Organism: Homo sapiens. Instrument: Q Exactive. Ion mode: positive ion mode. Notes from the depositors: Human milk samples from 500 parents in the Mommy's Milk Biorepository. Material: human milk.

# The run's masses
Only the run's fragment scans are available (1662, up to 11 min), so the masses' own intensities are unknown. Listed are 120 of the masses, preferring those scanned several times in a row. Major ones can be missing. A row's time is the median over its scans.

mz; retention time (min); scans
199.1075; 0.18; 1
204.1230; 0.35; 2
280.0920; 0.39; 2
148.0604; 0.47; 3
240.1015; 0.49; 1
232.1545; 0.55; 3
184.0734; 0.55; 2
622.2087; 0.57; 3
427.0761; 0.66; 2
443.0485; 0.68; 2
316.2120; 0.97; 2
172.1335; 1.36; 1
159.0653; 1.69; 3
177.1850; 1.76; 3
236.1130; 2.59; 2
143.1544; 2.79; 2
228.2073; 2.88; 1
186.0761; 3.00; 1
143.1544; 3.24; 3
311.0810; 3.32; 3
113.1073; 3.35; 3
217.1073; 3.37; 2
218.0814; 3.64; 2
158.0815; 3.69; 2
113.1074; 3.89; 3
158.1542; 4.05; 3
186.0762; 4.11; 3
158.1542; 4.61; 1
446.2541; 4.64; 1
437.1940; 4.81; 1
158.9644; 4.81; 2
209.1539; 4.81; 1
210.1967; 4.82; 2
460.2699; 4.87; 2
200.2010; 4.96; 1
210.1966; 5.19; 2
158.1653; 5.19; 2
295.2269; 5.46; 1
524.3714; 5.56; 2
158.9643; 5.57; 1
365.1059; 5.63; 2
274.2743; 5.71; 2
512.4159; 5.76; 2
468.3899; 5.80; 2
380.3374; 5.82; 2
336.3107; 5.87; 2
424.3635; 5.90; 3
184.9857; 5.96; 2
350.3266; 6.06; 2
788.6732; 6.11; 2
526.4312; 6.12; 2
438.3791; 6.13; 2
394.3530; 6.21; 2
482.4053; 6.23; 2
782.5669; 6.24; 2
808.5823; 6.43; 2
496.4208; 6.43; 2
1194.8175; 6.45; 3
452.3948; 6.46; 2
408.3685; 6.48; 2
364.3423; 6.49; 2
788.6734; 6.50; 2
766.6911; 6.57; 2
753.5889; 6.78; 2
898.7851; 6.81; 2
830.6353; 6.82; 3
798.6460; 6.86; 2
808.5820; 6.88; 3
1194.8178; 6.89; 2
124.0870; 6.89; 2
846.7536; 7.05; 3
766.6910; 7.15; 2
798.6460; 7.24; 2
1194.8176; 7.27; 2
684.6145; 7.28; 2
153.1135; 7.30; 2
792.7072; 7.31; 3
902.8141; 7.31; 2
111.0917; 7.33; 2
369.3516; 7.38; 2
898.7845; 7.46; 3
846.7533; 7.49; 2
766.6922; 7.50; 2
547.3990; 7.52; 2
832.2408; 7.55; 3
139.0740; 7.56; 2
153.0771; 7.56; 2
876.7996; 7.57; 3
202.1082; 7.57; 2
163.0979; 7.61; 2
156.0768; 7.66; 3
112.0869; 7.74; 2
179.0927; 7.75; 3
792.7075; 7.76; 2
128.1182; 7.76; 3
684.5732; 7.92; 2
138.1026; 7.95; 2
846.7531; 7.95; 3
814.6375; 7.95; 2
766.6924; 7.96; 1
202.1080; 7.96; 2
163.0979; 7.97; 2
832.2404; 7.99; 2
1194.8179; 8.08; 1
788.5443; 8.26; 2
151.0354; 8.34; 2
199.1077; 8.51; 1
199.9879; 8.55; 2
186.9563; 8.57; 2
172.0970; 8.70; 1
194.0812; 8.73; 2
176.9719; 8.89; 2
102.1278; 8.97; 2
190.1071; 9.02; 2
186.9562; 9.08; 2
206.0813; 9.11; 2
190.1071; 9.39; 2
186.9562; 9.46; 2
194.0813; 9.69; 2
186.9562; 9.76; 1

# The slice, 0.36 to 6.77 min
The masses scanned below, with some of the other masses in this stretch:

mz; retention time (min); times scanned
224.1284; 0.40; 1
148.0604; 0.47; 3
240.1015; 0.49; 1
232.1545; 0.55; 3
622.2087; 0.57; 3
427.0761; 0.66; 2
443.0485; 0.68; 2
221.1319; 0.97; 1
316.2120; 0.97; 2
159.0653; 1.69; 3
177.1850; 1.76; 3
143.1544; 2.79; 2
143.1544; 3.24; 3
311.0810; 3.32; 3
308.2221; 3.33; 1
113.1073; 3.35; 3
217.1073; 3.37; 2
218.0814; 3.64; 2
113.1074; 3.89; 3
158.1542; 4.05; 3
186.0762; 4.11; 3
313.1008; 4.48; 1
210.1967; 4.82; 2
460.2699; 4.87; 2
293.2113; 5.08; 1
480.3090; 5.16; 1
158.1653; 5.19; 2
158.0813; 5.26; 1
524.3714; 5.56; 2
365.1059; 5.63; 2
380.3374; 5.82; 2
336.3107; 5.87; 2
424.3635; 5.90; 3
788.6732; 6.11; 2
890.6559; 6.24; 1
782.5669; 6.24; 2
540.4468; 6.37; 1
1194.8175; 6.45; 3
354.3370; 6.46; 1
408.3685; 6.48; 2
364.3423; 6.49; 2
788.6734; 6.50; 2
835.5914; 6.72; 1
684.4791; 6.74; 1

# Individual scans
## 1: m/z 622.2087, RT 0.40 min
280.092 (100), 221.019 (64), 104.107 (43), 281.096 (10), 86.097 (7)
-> Fragments with one fitting formula: 104.107 C5H14NO+, 86.097 C5H12N+.

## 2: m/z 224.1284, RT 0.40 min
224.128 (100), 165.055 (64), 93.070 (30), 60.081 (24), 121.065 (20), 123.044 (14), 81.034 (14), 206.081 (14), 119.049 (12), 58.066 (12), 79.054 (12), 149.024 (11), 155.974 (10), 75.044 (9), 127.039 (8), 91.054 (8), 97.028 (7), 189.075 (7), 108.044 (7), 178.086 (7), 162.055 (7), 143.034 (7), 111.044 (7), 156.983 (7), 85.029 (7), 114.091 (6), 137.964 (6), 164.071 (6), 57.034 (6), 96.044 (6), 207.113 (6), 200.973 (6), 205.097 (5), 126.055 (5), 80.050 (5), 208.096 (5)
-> Ion formula probably C12H18NO3+.
Peaks: 57.034: C3H5O+ | 58.066: C3H8N+ | 60.081: C3H10N+ | 75.044: C3H7O2+ | 79.054: C6H7+ | 80.050: C5H6N+ | 81.034: C5H5O+ | 85.029: C4H5O2+ | 91.054: C7H7+ | 93.070: C7H9+ | 96.044: C5H6NO+ | 97.028: C5H5O2+ | 108.044: C6H6NO+ | 111.044: C6H7O2+ | 114.091: C6H12NO+ | 119.049: C8H7O+ | 121.065: C8H9O+ | 123.044: C7H7O2+ | 126.055: C6H8NO2+ (loss of C6H10O) | 127.039: C6H7O3+ (loss of C6H11N) | 162.055: C9H8NO2+ | 164.071: C9H10NO2+ (loss of C3H8O) | 165.055: C9H9O3+ (loss of C3H9N) | 178.086: C10H12NO2+ (loss of C2H6O) | 208.096: C11H14NO3+ (loss of CH4) | 224.128: C12H18NO3+ precursor

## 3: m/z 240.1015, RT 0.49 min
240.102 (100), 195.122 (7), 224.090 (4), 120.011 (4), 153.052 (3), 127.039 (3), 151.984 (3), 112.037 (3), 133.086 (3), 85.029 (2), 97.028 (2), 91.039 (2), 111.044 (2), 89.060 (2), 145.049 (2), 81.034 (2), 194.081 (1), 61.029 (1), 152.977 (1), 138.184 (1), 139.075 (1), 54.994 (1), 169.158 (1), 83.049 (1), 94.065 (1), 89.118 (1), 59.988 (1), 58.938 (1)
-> Fragments with one fitting formula: 133.086 C6H13O3+, 97.028 C5H5O2+, 94.065 C6H8N+, 91.039 C3H7O3+, 89.060 C4H9O2+, 85.029 C4H5O2+, 83.049 C5H7O+, 81.034 C5H5O+, 61.029 C2H5O2+.

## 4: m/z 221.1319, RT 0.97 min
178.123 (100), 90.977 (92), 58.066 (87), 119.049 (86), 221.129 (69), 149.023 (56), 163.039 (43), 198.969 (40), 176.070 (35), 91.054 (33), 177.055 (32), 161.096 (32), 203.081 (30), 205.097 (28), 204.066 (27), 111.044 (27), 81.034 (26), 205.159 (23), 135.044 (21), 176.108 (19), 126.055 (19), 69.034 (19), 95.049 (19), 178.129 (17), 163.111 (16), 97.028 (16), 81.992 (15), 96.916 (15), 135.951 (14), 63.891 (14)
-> Fragments with one fitting formula: 91.054 C7H7+, 58.066 C3H8N+.

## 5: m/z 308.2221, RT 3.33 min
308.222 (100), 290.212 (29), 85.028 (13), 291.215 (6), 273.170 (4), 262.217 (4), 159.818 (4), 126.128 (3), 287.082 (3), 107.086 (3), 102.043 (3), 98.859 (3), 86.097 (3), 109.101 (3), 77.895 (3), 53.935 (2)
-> C18H30NO3+; most likely C18H29NO3 as [M+H]+. No structure assigned.
Structure candidates for C18H29NO3 [M+H]+, most likely first: O=C(O)CC1(CN2CC3(CCCCC3)CC2=O)CCCCC1 44% | O=C(O)C1CCC1C(=O)N1CCCC1CCC1CCCCC1 3% | other 53%
Peaks: 85.028: C4H5O2+ | 86.097: C5H12N+ | 107.086: C8H11+ | 109.101: C8H13+ | 126.128: C8H16N+ | 262.217: C17H28NO+ (loss of CH2O2) | 290.212: C18H28NO2+ (loss of H2O) | 308.222: C18H30NO3+ precursor

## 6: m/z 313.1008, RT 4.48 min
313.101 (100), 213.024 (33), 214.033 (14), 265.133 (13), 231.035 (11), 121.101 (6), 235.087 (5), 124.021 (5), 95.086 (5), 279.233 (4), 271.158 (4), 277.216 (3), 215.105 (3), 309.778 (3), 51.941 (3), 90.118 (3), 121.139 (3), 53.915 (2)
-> Ion formula probably C17H17N2O2S+.
Peaks: 95.086: C7H11+ | 121.101: C9H13+ | 124.021: C6H6NS+ | 213.024: C12H7NOS+• | 214.033: C12H8NOS+ (loss of C5H9NO) | 231.035: C12H9NO2S+• | 235.087: C15H11N2O+ (loss of C2H6OS) | 265.133: C17H17N2O+ (loss of OS) | 313.101: C17H17N2O2S+ precursor

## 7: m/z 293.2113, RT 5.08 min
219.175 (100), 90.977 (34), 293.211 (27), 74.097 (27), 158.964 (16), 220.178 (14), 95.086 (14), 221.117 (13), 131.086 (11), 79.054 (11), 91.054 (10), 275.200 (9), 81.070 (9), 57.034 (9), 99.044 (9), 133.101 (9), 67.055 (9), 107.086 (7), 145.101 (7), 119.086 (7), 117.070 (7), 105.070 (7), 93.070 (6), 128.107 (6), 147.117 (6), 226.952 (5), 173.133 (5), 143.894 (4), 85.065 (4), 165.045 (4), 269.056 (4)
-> Composition C18H29O3+; not identified further.
Peaks: 57.034: C3H5O+ | 67.055: C5H7+ | 79.054: C6H7+ | 81.070: C6H9+ | 85.065: C5H9O+ | 91.054: C7H7+ | 93.070: C7H9+ | 95.086: C7H11+ | 99.044: C5H7O2+ | 105.070: C8H9+ | 107.086: C8H11+ | 117.070: C9H9+ | 119.086: C9H11+ | 131.086: C10H11+ | 133.101: C10H13+ | 145.101: C11H13+ | 147.117: C11H15+ | 173.133: C13H17+ | 219.175: C15H23O+ (loss of C3H6O2) | 221.117: C13H17O3+ (loss of C5H12) | 275.200: C18H27O2+ (loss of H2O) | 293.211: C18H29O3+ precursor

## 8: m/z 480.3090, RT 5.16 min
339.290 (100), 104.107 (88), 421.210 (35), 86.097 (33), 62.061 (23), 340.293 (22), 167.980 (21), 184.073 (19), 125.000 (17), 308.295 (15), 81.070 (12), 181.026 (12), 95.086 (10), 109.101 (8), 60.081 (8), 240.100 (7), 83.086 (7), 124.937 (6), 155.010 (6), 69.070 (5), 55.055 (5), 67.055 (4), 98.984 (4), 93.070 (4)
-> Composition C23H47NO7P+; not identified further.
Peaks: 55.055: C4H7+ | 60.081: C3H10N+ | 62.061: C2H8NO+ | 67.055: C5H7+ | 69.070: C5H9+ | 81.070: C6H9+ | 83.086: C6H11+ | 86.097: C5H12N+ | 93.070: C7H9+ | 95.086: C7H11+ | 98.984: H4O4P+ | 104.107: C5H14NO+ | 109.101: C8H13+ | 125.000: C2H6O4P+ | 155.010: C3H8O5P+ | 181.026: C5H10O5P+ | 184.073: C5H15NO4P+ | 240.100: C8H19NO5P+ | 308.295: C20H38NO+ | 339.290: C21H39O3+

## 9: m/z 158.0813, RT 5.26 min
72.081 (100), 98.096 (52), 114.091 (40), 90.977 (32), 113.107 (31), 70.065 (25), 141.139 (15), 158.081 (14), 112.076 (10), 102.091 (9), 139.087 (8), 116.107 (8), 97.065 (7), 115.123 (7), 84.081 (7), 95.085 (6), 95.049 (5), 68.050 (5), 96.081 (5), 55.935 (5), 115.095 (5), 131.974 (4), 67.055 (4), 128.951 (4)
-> C7H12NO3+; most likely C7H11NO3 as [M+H]+. No structure assigned.
Peaks: 67.055: C5H7+ (loss of C2H5NO3) | 68.050: C4H6N+ (loss of C3H6O3) | 70.065: C4H8N+ (loss of C3H4O3) | 72.081: C4H10N+ (loss of C3H2O3) | 84.081: C5H10N+ (loss of C2H2O3) | 95.049: C6H7O+ (loss of CH5NO2) | 96.081: C6H10N+ (loss of CH2O3) | 97.065: C6H9O+ (loss of CH3NO2) | 102.091: C5H12NO+ (loss of C2O2) | 112.076: C6H10NO+ (loss of CH2O2) | 114.091: C6H12NO+ (loss of CO2) | 158.081: C7H12NO3+ precursor

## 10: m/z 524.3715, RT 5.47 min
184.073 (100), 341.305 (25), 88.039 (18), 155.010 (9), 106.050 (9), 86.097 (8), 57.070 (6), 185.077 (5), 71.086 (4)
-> Composition C26H55NO7P+; not identified further. Likely class: Glycerophospholipids.
Peaks: 57.070: C4H9+ | 71.086: C5H11+ | 86.097: C5H12N+ | 88.039: C3H6NO2+ | 106.050: C3H8NO3+ | 155.010: C3H8O5P+ | 184.073: C5H15NO4P+ | 341.305: C21H41O3+

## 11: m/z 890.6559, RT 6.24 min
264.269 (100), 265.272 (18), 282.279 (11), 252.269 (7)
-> C48H92NO13+; most likely C48H91NO13 as [M+H]+. No structure assigned. Likely class: Sphingolipids.
Peaks: 252.269: C17H34N+ | 264.269: C18H34N+ | 282.279: C18H36NO+

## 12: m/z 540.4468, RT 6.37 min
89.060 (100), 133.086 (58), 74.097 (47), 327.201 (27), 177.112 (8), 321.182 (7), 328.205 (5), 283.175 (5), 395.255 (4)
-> Composition C28H62NO8+; not identified further. Likely class: Organooxygen compounds.
Peaks: 283.175: C12H27O7+ | 327.201: C14H31O8+

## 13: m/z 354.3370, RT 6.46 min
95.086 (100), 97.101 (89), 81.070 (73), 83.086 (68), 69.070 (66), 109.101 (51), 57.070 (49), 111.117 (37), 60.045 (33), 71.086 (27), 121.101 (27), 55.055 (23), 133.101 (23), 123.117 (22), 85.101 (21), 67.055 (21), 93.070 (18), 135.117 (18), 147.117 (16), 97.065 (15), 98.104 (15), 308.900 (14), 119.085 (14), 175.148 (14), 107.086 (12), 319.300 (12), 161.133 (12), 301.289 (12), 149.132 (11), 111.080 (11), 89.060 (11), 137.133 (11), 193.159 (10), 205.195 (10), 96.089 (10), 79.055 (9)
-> Composition C22H44NO2+; not identified further.
Peaks: 55.055: C4H7+ | 57.070: C4H9+ | 60.045: C2H6NO+ | 67.055: C5H7+ | 69.070: C5H9+ | 71.086: C5H11+ | 79.055: C6H7+ | 81.070: C6H9+ | 83.086: C6H11+ | 85.101: C6H13+ | 93.070: C7H9+ | 95.086: C7H11+ | 97.065: C6H9O+ | 97.101: C7H13+ | 107.086: C8H11+ | 109.101: C8H13+ | 111.080: C7H11O+ | 111.117: C8H15+ | 119.085: C9H11+ | 121.101: C9H13+ | 123.117: C9H15+ | 133.101: C10H13+ | 135.117: C10H15+ | 137.133: C10H17+ | 147.117: C11H15+ | 149.132: C11H17+ | 161.133: C12H17+ | 175.148: C13H19+ | 193.159: C13H21O+ | 301.289: C22H37+ (loss of 2 H2O + NH3) | 319.300: C22H39O+ (loss of H2O + NH3)

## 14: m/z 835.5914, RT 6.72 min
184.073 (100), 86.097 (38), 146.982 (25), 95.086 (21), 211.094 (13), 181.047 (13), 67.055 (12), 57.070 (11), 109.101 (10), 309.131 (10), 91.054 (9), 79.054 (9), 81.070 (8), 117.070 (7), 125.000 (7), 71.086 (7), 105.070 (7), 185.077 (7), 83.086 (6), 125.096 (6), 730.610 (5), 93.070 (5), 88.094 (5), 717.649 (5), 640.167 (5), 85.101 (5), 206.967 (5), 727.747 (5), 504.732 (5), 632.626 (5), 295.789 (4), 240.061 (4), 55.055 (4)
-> Fragments with one fitting formula: 125.096 C8H13O+, 117.070 C9H9+, 109.101 C8H13+, 105.070 C8H9+, 95.086 C7H11+, 93.070 C7H9+, 91.054 C7H7+, 86.097 C5H12N+, 83.086 C6H11+, 81.070 C6H9+, 79.054 C6H7+, 71.086 C5H11+, 67.055 C5H7+.

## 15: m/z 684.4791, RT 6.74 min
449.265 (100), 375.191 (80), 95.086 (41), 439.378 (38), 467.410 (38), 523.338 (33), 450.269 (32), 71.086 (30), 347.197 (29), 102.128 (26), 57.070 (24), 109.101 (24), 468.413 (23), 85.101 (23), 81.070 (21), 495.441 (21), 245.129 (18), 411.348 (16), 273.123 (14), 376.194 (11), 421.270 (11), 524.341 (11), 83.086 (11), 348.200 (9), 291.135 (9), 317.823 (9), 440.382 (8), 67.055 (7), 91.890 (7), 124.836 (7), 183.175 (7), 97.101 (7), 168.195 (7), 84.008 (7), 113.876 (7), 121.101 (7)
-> Fragments with one fitting formula: 121.101 C9H13+, 109.101 C8H13+, 102.128 C6H16N+, 97.101 C7H13+, 95.086 C7H11+, 85.101 C6H13+, 84.008 C3H2NO2+, 83.086 C6H11+, 81.070 C6H9+, 71.086 C5H11+, 67.055 C5H7+, 57.070 C4H9+.

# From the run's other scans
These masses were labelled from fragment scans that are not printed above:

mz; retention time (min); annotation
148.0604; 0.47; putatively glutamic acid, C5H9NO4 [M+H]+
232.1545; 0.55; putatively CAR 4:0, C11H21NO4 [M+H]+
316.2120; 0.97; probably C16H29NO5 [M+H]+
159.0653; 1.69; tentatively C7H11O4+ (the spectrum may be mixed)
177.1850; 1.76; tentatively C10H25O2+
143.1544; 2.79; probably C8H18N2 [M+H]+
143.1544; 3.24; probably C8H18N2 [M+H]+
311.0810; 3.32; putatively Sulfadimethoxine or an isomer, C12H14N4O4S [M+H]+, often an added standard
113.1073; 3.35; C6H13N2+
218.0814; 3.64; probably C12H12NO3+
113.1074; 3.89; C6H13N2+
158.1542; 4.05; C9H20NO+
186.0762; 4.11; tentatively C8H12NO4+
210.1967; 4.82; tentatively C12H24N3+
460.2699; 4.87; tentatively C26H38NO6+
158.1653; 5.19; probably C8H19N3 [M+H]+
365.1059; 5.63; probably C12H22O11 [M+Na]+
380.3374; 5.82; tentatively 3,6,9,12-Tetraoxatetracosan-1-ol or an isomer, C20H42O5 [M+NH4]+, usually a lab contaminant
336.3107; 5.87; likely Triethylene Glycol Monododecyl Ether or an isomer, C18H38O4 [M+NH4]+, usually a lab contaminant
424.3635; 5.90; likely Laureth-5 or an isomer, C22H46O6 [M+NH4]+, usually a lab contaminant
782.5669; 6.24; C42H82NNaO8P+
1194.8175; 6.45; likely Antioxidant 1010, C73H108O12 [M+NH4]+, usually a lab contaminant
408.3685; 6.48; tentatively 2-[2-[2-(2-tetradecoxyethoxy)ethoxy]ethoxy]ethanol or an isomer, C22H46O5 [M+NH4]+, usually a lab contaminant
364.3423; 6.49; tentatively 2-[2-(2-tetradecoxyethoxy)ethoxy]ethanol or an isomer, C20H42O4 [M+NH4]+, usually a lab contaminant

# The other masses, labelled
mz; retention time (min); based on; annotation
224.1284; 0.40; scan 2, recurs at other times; tentatively C12H18NO3+ (perhaps background, or a peak's tail)
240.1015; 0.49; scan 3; unlabelled
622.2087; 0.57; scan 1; unlabelled
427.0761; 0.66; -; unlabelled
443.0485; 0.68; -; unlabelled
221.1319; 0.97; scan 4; unlabelled
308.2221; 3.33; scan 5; probably C18H29NO3 [M+H]+
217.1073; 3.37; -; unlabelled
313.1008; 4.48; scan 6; tentatively C17H17N2O2S+
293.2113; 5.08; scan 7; C18H29O3+
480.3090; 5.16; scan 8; C23H47NO7P+
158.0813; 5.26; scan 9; probably C7H11NO3 [M+H]+
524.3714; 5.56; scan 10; C26H55NO7P+
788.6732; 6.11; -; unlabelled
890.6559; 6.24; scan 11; probably C48H91NO13 [M+H]+
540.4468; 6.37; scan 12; C28H62NO8+, in a PEG-type series, so probably a contaminant
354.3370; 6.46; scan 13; C22H44NO2+
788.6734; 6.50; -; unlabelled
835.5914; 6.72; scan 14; unlabelled
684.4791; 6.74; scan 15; unlabelled